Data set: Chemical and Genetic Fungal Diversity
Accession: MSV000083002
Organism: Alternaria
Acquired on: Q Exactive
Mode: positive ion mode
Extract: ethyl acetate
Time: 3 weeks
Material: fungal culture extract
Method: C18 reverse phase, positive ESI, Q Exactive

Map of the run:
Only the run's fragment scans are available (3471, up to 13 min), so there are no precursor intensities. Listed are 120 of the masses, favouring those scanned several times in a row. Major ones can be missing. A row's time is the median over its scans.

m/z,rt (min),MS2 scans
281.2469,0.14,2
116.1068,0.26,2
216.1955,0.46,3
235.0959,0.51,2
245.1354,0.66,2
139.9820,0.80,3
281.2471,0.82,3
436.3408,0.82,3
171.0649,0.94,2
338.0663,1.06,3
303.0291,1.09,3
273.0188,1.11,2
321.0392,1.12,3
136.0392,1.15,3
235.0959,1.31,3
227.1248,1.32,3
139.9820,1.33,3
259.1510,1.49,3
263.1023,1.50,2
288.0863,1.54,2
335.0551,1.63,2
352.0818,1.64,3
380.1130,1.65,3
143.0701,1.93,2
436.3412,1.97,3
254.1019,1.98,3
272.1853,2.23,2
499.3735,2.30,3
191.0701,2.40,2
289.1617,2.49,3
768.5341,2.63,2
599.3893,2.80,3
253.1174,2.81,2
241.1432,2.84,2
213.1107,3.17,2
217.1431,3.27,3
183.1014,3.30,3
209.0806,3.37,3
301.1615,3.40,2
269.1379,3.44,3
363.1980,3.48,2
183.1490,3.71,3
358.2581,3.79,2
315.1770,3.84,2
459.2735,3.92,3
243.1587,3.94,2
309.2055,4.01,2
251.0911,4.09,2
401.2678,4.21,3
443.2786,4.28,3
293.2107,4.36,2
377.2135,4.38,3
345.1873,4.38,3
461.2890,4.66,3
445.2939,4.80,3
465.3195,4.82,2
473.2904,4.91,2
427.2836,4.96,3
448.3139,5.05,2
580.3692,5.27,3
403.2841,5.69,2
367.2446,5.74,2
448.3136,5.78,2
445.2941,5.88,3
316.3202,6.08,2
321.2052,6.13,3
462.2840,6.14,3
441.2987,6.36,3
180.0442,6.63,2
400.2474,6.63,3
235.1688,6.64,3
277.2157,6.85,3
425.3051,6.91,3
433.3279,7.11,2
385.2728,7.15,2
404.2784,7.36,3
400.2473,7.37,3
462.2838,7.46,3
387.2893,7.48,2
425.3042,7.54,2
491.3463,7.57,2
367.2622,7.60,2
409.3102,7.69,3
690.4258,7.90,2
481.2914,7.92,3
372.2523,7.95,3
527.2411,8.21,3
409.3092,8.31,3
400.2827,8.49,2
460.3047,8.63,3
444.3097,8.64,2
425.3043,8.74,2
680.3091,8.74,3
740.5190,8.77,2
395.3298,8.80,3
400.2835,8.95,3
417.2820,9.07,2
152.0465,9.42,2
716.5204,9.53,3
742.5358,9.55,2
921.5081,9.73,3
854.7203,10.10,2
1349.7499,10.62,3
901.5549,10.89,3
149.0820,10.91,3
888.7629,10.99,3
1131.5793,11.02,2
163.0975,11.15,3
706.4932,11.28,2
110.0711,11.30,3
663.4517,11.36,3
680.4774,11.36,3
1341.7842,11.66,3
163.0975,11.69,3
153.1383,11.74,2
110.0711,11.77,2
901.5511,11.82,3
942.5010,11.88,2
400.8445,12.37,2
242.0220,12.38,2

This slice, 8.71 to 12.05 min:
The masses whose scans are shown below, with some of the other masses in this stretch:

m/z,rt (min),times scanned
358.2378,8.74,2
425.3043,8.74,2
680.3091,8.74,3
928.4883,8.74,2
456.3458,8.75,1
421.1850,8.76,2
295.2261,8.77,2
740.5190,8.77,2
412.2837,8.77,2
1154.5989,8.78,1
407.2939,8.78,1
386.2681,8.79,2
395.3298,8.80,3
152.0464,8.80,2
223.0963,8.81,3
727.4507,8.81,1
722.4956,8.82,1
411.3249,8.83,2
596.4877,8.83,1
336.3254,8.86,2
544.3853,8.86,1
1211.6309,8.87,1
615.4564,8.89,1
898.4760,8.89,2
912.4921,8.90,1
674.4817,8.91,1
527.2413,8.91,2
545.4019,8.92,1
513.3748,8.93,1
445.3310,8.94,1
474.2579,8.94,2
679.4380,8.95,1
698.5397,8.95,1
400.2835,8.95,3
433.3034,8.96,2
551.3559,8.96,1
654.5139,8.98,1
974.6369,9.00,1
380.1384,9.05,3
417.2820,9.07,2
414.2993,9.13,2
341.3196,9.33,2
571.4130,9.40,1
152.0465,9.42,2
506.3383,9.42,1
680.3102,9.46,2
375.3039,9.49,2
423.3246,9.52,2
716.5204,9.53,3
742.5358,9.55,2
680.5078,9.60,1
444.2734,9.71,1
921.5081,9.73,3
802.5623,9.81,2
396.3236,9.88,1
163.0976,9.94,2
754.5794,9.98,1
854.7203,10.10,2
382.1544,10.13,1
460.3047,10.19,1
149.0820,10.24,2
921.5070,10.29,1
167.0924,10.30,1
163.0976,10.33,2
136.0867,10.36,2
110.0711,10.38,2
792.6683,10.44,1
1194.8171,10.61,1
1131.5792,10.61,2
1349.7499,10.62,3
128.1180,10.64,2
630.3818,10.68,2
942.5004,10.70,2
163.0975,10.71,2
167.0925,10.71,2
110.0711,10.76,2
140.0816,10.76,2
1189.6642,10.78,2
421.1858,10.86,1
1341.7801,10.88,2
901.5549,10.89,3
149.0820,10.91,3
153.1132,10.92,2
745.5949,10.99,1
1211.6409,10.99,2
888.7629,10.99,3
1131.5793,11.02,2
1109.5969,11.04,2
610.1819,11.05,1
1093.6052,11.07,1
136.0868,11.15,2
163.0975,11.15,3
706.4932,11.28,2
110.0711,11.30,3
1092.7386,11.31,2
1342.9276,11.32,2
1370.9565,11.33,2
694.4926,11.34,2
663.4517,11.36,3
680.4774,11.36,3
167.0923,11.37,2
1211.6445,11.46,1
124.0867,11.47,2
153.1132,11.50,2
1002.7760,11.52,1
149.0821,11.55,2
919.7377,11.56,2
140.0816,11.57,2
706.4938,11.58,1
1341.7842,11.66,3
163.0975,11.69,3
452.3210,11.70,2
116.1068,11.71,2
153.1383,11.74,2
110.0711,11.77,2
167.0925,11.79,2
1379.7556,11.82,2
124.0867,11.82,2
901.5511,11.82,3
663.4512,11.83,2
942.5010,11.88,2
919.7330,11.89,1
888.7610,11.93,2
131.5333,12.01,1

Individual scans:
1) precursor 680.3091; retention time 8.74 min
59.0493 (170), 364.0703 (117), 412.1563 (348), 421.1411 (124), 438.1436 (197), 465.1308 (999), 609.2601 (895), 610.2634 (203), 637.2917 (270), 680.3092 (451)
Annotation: By mass alone: 59.0493 C3H7O+. No formula scored well. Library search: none.

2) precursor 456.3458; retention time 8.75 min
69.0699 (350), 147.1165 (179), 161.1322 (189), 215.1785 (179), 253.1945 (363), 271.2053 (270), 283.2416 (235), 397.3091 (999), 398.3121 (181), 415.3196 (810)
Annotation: Best ion formula, uncertain: C29H46NO3+.
Peak assignments: 69.0699 = C5H9+; 147.1165 = C11H15+; 161.1322 = C12H17+; 215.1785 = C16H23+; 253.1945 = C19H25+; 271.2053 = C19H27O+; 283.2416 = C21H31+; 397.3091 = C27H41O2+ loss of C2H5NO; 415.3196 = C27H43O3+ loss of C2H3N

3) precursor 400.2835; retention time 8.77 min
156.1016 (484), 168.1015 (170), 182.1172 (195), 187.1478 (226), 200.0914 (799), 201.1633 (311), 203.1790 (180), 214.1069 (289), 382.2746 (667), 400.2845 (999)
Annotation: Likely formula C25H37NO3 ([M+H]+, ion C25H38NO3+).
Peak assignments: 156.1016 = C8H14NO2+; 168.1015 = C9H14NO2+; 182.1172 = C10H16NO2+; 187.1478 = C14H19+; 201.1633 = C15H21+; 203.1790 = C15H23+; 382.2746 = C25H36NO2+ loss of H2O; 400.2845 = C25H38NO3+ (precursor)
Candidates for C25H37NO3 [M+H]+, with the chance of each: 0.42 CC=C(C)C1C(C)=CC2CCCC(C)C2C1C(=O)C1=C(O)C(C(C)C)N(C)C1=O; 0.04 CC=C(C)C1C(C)=CC2CCCC(C)C2C1C(O)=C1C(=O)NC(C(C)CC)C1=O (in silico); 0.54 not listed

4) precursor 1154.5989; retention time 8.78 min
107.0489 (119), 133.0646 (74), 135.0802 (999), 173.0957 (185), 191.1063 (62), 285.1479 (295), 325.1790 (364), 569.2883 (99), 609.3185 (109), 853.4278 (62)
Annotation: Best ion formula, uncertain: C72H84NO12+. This ion alone may not settle the call.
Peak assignments: 107.0489 = C7H7O+; 133.0646 = C9H9O+; 135.0802 = C9H11O+; 173.0957 = C12H13O+; 191.1063 = C12H15O2+; 285.1479 = C18H21O3+; 325.1790 = C21H25O3+; 853.4278 = C54H61O9+

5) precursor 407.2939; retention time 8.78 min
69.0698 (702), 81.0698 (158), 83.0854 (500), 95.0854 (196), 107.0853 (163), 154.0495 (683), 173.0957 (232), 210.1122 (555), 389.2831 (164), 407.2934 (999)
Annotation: Best ion formula, uncertain: C28H39O2+. This scan alone may not settle the call.
Peak assignments: 69.0698 = C5H9+; 81.0698 = C6H9+; 83.0854 = C6H11+; 95.0854 = C7H11+; 107.0853 = C8H11+; 173.0957 = C12H13O+; 389.2831 = C28H37O+ loss of H2O; 407.2934 = C28H39O2+ (precursor)

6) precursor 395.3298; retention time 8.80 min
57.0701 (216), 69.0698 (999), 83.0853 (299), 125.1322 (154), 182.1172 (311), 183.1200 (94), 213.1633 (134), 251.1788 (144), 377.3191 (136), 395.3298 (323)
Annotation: Likely formula C28H42O ([M+H]+, ion C28H43O+).
Peak assignments: 57.0701 = C4H9+; 69.0698 = C5H9+; 83.0853 = C6H11+; 125.1322 = C9H17+; 213.1633 = C16H21+; 251.1788 = C19H23+; 377.3191 = C28H41+ loss of H2O; 395.3298 = C28H43O+ (precursor)
Candidates, with the chance of each: 0.34 CC(C)C(C)C=CC(C)C1CC=C2C3=C(CCC21C)C1(C)CCC(O)CC1=CC3 as [M+H]+; 0.14 Cerevisterol, CC(C)C(C)C=CC(C)C1CCC2C3=CC(O)C4(O)CC(O)CCC4(C)C3CCC21C as [M+H-2H2O]+; 0.52 not listed

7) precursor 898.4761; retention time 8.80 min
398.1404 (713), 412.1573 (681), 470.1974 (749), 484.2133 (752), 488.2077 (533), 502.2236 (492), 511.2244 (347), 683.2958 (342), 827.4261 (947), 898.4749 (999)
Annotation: No formula scored well. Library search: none.

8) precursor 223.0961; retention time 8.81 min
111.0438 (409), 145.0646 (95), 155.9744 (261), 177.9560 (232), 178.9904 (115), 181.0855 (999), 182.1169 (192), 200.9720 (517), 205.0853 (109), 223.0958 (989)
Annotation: Likely formula C12H14O4 ([M+H]+, ion C12H15O4+).
Peak assignments: 111.0438 = C6H7O2+; 145.0646 = C10H9O+ loss of C2H6O3; 181.0855 = C10H13O3+ loss of C2H2O; 205.0853 = C12H13O3+ loss of H2O; 223.0958 = C12H15O4+ (precursor)

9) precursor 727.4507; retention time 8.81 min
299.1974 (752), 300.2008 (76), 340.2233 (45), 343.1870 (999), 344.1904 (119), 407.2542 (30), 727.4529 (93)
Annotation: Best ion formula, uncertain: C39H69KNaO8+. This ion alone may not settle the call.

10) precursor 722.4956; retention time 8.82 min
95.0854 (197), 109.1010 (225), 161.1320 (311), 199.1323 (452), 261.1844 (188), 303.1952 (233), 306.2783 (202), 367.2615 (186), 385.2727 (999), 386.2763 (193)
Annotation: Tentative formulas, best first: C37H73NO10P+, score 0.78. Under C37H73NO10P+: peaks explained: 385.2727 C25H37O3+, 306.2783 C20H36NO+, 303.1952 C19H27O3+, 261.1844 C17H25O2+, 199.1323 C11H19O3+, 161.1320 C12H17+, 109.1010 C8H13+, 95.0854 C7H11+. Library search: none.

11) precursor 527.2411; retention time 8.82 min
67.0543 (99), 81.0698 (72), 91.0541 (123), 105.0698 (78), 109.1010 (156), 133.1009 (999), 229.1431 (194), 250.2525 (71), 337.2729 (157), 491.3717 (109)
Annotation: By mass alone: 133.1009 C10H13+, 109.1010 C8H13+, 105.0698 C8H9+, 91.0541 C7H7+, 81.0698 C6H9+, 67.0543 C5H7+. Tentative formulas, best first: C25H39N2O8S+, score 0.44. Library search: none.

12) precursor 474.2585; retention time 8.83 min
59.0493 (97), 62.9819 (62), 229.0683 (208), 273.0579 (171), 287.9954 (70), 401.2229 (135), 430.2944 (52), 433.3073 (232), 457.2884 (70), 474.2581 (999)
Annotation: Best ion formula, uncertain: C21H42NNaO7P+. This spectrum alone may not be enough to confirm it.

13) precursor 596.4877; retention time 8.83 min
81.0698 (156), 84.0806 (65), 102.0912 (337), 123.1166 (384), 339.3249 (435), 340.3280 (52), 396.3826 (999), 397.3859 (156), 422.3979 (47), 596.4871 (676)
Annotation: Likely formula C35H65NO6 ([M+H]+, ion C35H66NO6+).
Peak assignments: 81.0698 = C6H9+; 84.0806 = C5H10N+; 102.0912 = C5H12NO+; 123.1166 = C9H15+; 339.3249 = C22H43O2+; 396.3826 = C25H50NO2+; 422.3979 = C27H52NO2+; 596.4871 = C35H66NO6+ (precursor)
Candidates for C35H65NO6 [M+H]+, with the chance of each: 0.15 CCCCCCCCCCCCCCCCCCCC(=O)OCCN1C(C)(C)CC(OC(=O)CCC(=O)O)CC1(C)C (in silico); 0.85 not listed

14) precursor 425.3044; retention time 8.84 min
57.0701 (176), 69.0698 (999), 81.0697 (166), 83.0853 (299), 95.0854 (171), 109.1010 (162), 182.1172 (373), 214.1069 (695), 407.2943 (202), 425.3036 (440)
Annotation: Best ion formula, uncertain: C28H41O3+.
Peak assignments: 57.0701 = C4H9+; 69.0698 = C5H9+; 81.0697 = C6H9+; 83.0853 = C6H11+; 95.0854 = C7H11+; 109.1010 = C8H13+; 407.2943 = C28H39O2+ loss of H2O; 425.3036 = C28H41O3+ (precursor)

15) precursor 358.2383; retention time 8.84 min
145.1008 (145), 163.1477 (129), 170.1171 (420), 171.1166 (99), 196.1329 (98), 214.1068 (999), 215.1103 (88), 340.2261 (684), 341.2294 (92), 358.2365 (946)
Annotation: By mass alone: 171.1166 C13H15+, 170.1171 C9H16NO2+, 163.1477 C12H19+, 145.1008 C11H13+. No formula scored well. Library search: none.

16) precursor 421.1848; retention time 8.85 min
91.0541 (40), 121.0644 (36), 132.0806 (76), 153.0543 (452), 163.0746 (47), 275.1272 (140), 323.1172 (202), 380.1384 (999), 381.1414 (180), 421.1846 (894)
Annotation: Likely formula C22H28O8 ([M+H]+, ion C22H29O8+).

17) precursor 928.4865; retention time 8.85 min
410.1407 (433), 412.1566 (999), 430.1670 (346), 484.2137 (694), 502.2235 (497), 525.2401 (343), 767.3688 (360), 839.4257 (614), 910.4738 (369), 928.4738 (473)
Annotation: Neutral losses: H2O to 910.4738. No formula scored well. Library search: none.

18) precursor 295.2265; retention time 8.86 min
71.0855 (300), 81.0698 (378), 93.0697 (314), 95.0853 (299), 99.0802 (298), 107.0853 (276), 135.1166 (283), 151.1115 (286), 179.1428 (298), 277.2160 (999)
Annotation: A weak lead: FA 18:3;O, C18H30O3, [M+H]+.
Peak assignments: 71.0855 = C5H11+; 81.0698 = C6H9+; 93.0697 = C7H9+; 95.0853 = C7H11+; 99.0802 = C6H11O+; 107.0853 = C8H11+; 135.1166 = C10H15+; 151.1115 = C10H15O+; 179.1428 = C12H19O+; 277.2160 = C18H29O2+ loss of H2O

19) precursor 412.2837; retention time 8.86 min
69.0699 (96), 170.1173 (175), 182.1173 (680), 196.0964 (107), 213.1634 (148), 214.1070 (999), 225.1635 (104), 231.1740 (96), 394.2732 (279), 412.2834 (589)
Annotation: Composition C26H38NO3+; not identified further. Likely class: Prenol lipids.
Peak assignments: 69.0699 = C5H9+; 170.1173 = C9H16NO2+; 182.1173 = C10H16NO2+; 196.0964 = C10H14NO3+; 213.1634 = C16H21+; 225.1635 = C17H21+; 231.1740 = C16H23O+; 394.2732 = C26H36NO2+ loss of H2O; 412.2834 = C26H38NO3+ (precursor)

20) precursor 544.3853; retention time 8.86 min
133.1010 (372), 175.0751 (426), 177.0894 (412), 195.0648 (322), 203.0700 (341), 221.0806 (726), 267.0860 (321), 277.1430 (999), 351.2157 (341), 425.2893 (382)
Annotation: Best ion formula, uncertain: C29H54NO8+.
Peak assignments: 133.1010 = C10H13+; 175.0751 = C11H11O2+; 195.0648 = C10H11O4+; 203.0700 = C12H11O3+; 221.0806 = C12H13O4+; 267.0860 = C13H15O6+; 277.1430 = C16H21O4+; 425.2893 = C24H41O6+

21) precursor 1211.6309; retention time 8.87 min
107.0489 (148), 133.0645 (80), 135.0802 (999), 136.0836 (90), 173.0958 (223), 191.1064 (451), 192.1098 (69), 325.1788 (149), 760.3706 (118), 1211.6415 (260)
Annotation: By mass alone: 135.0802 C9H11O+, 107.0489 C7H7O+. No formula scored well. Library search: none.

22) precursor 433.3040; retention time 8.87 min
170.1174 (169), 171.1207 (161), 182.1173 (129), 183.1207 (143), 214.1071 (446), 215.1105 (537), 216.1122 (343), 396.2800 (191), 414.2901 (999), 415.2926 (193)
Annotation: By mass alone: 170.1174 C9H16NO2+. No formula scored well. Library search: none.

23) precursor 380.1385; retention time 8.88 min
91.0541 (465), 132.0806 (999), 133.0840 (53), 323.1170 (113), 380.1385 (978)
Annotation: Likely Benzomalvin B, CN1C(=O)c2ccccc2-n2c(nc3ccccc3c2=O)C1=Cc1ccccc1 (C24H17N3O2, [M+H]+). Likely class: Pyrimidodiazepines.
Peak assignments: 91.0541 = C7H7+ benzyl/tropylium; 132.0806 = C9H10N+; 323.1170 = C22H15N2O+ loss of C2H3NO; 380.1385 = C24H18N3O2+ (precursor)
Candidates for C24H17N3O2 [M+H]+, with the chance of each: 0.73 Benzomalvin B, CN1C(=O)c2ccccc2-n2c(nc3ccccc3c2=O)C1=Cc1ccccc1; 0.27 not listed

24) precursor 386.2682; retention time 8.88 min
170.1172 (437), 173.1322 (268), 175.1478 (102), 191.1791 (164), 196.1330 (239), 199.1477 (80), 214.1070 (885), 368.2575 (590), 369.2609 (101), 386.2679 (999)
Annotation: Likely formula C24H35NO3 ([M+H]+, ion C24H36NO3+).
Peak assignments: 170.1172 = C9H16NO2+; 173.1322 = C13H17+; 175.1478 = C13H19+; 191.1791 = C14H23+; 196.1330 = C11H18NO2+; 199.1477 = C15H19+; 368.2575 = C24H34NO2+ loss of H2O; 386.2679 = C24H36NO3+ (precursor)

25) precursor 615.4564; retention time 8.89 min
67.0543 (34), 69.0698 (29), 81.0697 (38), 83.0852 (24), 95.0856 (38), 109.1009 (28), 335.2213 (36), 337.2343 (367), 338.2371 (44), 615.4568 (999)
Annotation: Likely formula C36H64O6 ([M+Na]+, ion C36H64NaO6+). This scan alone may not settle the call.
Peak assignments: 67.0543 = C5H7+; 69.0698 = C5H9+; 81.0697 = C6H9+; 83.0852 = C6H11+; 95.0856 = C7H11+; 109.1009 = C8H13+; 335.2213 = C20H31O4+; 337.2343 = C18H34NaO4+; 615.4568 = C36H64NaO6+ (precursor)

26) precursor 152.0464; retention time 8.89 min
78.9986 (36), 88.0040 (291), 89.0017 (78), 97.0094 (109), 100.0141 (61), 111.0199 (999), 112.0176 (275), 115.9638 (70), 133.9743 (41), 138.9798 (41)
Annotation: Best ion formula, uncertain: C6H11KNO+. This ion alone may not settle the call.
Peak assignments: 111.0199 = C4H8KO+ loss of C2H3N

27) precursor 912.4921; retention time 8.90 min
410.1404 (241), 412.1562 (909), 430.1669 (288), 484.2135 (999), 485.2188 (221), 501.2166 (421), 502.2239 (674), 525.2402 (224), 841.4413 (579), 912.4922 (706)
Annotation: No formula scored well. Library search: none.

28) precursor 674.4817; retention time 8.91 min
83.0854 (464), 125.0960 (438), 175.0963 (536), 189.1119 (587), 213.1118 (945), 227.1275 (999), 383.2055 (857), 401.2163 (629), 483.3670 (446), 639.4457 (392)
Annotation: Best ion formula, uncertain: C36H68NO10+.
Peak assignments: 83.0854 = C6H11+; 125.0960 = C8H13O+; 175.0963 = C8H15O4+; 189.1119 = C9H17O4+; 213.1118 = C11H17O4+; 227.1275 = C12H19O4+; 401.2163 = C20H33O8+; 483.3670 = C28H51O6+; 639.4457 = C36H63O9+ loss of H2O + NH3

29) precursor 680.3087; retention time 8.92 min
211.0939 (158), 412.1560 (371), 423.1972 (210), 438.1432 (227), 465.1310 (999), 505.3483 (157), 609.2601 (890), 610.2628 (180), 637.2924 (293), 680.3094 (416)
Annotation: No formula scored well. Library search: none.

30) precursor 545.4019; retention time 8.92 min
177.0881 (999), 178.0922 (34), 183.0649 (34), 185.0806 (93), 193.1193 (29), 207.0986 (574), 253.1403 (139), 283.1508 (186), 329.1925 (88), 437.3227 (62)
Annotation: Tentative formulas, best first: C28H58NaO8+, score 0.12. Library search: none.

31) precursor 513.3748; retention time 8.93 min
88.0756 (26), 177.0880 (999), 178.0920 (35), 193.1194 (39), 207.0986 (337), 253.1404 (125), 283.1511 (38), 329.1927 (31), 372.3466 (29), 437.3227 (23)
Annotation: No formula scored well. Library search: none.

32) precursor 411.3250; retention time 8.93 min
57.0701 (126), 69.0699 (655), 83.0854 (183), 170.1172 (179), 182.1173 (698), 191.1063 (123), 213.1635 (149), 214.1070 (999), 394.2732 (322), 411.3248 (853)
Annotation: Composition C28H43O2+; not identified further. This scan alone may not settle the call. Much of the strong signal is not assigned to this ion.

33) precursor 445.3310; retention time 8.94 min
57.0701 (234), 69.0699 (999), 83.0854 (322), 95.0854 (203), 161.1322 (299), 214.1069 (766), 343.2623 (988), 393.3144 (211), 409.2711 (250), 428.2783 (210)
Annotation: Best ion formula, uncertain: C28H45O4+.
Peak assignments: 57.0701 = C4H9+; 69.0699 = C5H9+; 83.0854 = C6H11+; 95.0854 = C7H11+; 161.1322 = C12H17+; 343.2623 = C23H35O2+

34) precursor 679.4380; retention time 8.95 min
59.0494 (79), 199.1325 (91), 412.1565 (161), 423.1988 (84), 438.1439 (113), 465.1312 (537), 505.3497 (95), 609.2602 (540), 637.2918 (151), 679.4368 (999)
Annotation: Composition C36H64NaO10+; not identified further. This scan alone may not settle the call. Much of the strong signal is not assigned to this ion.

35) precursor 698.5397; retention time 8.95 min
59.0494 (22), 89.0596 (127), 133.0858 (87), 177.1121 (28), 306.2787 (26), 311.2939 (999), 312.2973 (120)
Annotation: [M+NH4]+ of C36H72O11; probably CCCCCCCCCCCCCCCCCC(=O)OCCOCCOCCOCCOCCOCCOCCOCCOCCO or a near isomer.
Peak assignments: 89.0596 = C4H9O2+; 133.0858 = C6H13O3+; 311.2939 = C20H39O2+

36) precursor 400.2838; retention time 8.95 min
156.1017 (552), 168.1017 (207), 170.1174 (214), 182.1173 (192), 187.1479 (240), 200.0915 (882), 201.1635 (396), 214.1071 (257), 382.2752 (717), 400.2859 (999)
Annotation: Likely formula C25H37NO3 ([M+H]+, ion C25H38NO3+).
Peak assignments: 156.1017 = C8H14NO2+; 168.1017 = C9H14NO2+; 170.1174 = C9H16NO2+; 182.1173 = C10H16NO2+; 187.1479 = C14H19+; 201.1635 = C15H21+; 400.2859 = C25H38NO3+ (precursor)

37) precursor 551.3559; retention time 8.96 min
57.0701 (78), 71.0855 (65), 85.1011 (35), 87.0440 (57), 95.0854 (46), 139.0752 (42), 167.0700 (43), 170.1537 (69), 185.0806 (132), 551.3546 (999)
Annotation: Likely formula C29H52O8 ([M+Na]+, ion C29H52NaO8+). This scan alone may not settle the call.
Peak assignments: 57.0701 = C4H9+; 71.0855 = C5H11+; 85.1011 = C6H13+; 87.0440 = C4H7O2+; 95.0854 = C7H11+; 139.0752 = C8H11O2+; 167.0700 = C9H11O3+; 185.0806 = C9H13O4+; 551.3546 = C29H52NaO8+ (precursor)
Candidates for C29H52O8 [M+Na]+, with the chance of each: 0.11 CCCCCCC(C)(C)c1ccc(OCCOCCOCCOCCOCCOCCOCCO)cc1; 0.89 not listed

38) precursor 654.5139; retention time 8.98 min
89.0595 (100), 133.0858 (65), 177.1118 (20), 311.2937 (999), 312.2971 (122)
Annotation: [M+NH4]+ of C34H68O10; probably CCCCCCCCCCCCCCCCCC(=O)OCCOCCOCCOCCOCCOCCOCCOCCO or a near isomer. Likely class: Fatty Acyls.
Peak assignments: 311.2937 = C20H39O2+

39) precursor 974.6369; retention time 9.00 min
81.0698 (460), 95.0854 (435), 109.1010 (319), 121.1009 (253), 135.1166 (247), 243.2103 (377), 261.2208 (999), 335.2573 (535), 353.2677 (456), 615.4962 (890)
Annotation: By mass alone: 135.1166 C10H15+, 121.1009 C9H13+, 109.1010 C8H13+, 95.0854 C7H11+, 81.0698 C6H9+. No formula scored well. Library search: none.

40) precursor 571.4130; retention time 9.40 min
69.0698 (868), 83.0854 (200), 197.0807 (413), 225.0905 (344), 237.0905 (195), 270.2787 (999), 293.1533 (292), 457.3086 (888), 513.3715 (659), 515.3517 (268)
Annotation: Neutral losses: C4H8 to 515.3517. By mass alone: 83.0854 C6H11+, 69.0698 C5H9+. Tentative formulas, best first: C31H59N2O5S+, score 0.29. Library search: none.

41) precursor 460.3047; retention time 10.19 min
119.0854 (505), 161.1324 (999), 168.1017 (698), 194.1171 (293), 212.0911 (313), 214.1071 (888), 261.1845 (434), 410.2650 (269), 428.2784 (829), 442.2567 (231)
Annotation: Likely formula C27H41NO5 ([M+H]+, ion C27H42NO5+).
Peak assignments: 119.0854 = C9H11+; 161.1324 = C12H17+; 168.1017 = C9H14NO2+; 194.1171 = C11H16NO2+; 212.0911 = C10H14NO4+; 214.1071 = C10H16NO4+; 261.1845 = C17H25O2+; 428.2784 = C26H38NO4+ loss of CH4O

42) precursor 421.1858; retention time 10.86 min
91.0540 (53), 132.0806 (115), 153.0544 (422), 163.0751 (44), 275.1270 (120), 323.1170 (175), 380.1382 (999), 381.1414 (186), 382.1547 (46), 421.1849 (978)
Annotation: Likely formula C22H28O8 ([M+H]+, ion C22H29O8+).

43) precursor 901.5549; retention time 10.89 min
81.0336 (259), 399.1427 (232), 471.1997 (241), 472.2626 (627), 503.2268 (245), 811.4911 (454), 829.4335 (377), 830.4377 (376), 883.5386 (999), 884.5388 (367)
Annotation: By mass alone: 81.0336 C5H5O+. No formula scored well. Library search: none.

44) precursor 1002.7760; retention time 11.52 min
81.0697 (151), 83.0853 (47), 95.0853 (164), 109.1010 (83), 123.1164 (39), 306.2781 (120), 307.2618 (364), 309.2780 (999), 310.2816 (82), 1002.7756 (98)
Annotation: By mass alone: 109.1010 C8H13+, 95.0853 C7H11+, 81.0697 C6H9+. No formula scored well. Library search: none.

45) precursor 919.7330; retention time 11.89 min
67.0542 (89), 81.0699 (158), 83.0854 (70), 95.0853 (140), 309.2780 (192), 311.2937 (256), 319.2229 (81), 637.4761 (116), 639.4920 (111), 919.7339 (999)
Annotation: Best ion formula, uncertain: C57H100NaO7+.
Peak assignments: 67.0542 = C5H7+; 81.0699 = C6H9+; 83.0854 = C6H11+; 95.0853 = C7H11+; 309.2780 = C20H37O2+; 311.2937 = C20H39O2+; 319.2229 = C18H32NaO3+; 919.7339 = C57H100NaO7+ (precursor)

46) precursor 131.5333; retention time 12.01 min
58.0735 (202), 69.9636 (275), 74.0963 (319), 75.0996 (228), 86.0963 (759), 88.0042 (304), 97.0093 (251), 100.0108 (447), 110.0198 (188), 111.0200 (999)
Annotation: No formula scored well. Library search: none.

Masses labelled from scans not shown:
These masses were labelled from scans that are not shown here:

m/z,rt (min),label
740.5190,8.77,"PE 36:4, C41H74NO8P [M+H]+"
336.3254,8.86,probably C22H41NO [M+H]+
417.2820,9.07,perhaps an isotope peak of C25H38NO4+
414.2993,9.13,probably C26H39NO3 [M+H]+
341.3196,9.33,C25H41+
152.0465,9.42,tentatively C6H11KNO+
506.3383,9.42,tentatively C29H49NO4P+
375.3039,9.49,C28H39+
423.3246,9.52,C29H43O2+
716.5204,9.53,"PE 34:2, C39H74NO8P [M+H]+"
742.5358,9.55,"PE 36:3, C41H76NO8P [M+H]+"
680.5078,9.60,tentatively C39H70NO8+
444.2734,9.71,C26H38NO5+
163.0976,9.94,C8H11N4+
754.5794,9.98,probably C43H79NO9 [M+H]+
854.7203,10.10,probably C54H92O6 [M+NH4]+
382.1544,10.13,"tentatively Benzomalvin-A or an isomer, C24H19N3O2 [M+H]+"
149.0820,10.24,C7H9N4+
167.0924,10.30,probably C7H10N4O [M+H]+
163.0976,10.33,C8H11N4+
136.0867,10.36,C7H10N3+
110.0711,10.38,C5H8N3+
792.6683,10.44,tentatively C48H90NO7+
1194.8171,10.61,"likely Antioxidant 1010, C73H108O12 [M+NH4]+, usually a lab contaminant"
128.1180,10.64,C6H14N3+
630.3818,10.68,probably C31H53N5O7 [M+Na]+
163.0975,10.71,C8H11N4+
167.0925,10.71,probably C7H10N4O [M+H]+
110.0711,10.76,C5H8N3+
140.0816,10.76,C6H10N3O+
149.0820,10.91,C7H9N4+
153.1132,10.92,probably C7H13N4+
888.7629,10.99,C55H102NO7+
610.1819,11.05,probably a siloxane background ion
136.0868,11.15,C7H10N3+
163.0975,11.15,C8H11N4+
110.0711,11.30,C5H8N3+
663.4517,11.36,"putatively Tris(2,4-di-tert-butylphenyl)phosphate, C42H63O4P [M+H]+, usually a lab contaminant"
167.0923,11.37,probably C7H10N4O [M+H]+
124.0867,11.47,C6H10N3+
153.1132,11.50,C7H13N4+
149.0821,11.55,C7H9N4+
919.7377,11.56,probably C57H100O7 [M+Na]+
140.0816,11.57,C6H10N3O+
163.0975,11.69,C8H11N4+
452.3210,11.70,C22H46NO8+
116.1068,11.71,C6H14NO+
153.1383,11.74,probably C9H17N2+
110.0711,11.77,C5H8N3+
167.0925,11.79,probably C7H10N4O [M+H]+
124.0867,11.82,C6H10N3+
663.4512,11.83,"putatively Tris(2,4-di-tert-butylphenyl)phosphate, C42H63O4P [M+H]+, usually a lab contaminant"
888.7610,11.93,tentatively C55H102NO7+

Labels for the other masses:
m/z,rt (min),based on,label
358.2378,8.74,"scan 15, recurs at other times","unknown (perhaps background, or a peak's tail)"
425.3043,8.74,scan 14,tentatively C28H41O3+
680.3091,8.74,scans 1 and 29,unknown
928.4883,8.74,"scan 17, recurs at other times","unknown (perhaps background, or a peak's tail)"
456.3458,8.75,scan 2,tentatively C29H46NO3+
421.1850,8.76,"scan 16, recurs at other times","probably C22H28O8 [M+H]+ (perhaps background, or a peak's tail)"
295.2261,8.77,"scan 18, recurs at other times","tentatively FA 18:3;O, C18H30O3 [M+H]+ (perhaps background, or a peak's tail)"
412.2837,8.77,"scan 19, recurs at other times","C26H38NO3+ (perhaps background, or a peak's tail)"
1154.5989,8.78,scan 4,tentatively C72H84NO12+
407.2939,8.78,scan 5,tentatively C28H39O2+
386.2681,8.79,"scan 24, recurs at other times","probably C24H35NO3 [M+H]+ (perhaps background, or a peak's tail)"
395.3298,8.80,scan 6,probably C28H42O [M+H]+
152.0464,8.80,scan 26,tentatively C6H11KNO+
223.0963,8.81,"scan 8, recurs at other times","probably C12H14O4 [M+H]+ (perhaps background, or a peak's tail)"
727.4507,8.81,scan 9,tentatively C39H69KNaO8+
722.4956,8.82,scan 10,unknown
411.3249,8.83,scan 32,probably C28H43O2+ (the spectrum may be mixed)
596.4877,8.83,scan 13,probably C35H65NO6 [M+H]+
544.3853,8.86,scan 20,tentatively C29H54NO8+
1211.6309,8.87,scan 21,unknown
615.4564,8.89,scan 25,probably C36H64O6 [M+Na]+
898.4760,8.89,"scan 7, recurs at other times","unknown (perhaps background, or a peak's tail)"
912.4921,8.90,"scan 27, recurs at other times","unknown (perhaps background, or a peak's tail)"
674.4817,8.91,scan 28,tentatively C36H68NO10+
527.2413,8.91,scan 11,unknown
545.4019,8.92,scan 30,unknown
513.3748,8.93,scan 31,unknown
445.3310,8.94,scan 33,tentatively C28H45O4+
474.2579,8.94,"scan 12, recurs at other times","tentatively C21H42NNaO7P+ (perhaps background, or a peak's tail)"
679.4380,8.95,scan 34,probably C36H64NaO10+ (the spectrum may be mixed)
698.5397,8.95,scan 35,"likely CCCCCCCCCCCCCCCCCC(=O)OCCOCCOCCOCCOCCOCCOCCOCCOCCO or an isomer, C36H72O11 [M+NH4]+, usually a lab contaminant"
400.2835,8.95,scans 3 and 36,probably C25H37NO3 [M+H]+
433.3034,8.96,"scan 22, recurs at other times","unknown (perhaps background, or a peak's tail)"
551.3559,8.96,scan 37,probably C29H52O8 [M+Na]+
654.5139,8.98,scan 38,"likely CCCCCCCCCCCCCCCCCC(=O)OCCOCCOCCOCCOCCOCCOCCOCCO or an isomer, C34H68O10 [M+NH4]+, usually a lab contaminant"
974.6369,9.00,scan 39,unknown
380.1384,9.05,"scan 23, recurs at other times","likely Benzomalvin B, C24H17N3O2 [M+H]+ (perhaps background, or a peak's tail)"
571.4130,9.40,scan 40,unknown
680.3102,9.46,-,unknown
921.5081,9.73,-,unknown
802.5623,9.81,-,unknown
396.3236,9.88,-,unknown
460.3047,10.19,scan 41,probably C27H41NO5 [M+H]+
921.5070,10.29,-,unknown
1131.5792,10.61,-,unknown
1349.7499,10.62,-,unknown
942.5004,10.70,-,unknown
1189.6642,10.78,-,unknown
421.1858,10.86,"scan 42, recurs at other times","probably C22H28O8 [M+H]+ (perhaps background, or a peak's tail)"
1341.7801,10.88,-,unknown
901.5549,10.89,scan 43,unknown
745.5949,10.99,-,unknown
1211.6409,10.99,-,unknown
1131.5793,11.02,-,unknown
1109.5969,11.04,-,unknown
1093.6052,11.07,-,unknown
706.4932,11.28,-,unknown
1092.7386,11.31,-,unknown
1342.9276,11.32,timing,"probably [2M+NH4]+ of the molecule that gives 663.4517 (putatively Tris(2,4-di-tert-butylphenyl)phosphate), usually a lab contaminant"
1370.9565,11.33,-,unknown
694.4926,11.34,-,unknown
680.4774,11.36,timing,"probably [M+NH4]+ of the molecule that gives 663.4517 (putatively Tris(2,4-di-tert-butylphenyl)phosphate), usually a lab contaminant"
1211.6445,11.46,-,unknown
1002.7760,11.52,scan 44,unknown
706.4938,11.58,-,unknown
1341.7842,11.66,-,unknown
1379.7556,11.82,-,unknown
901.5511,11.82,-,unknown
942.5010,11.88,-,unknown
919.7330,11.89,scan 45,tentatively C57H100NaO7+
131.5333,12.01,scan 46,unknown

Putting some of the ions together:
- At 11.36 min, 3 masses probably come from one molecule, putatively Tris(2,4-di-tert-butylphenyl)phosphate (C42H63O4P), usually a lab contaminant: 663.4517 [M+H]+, 680.4774 [M+NH4]+ and 1342.9276 [2M+NH4]+.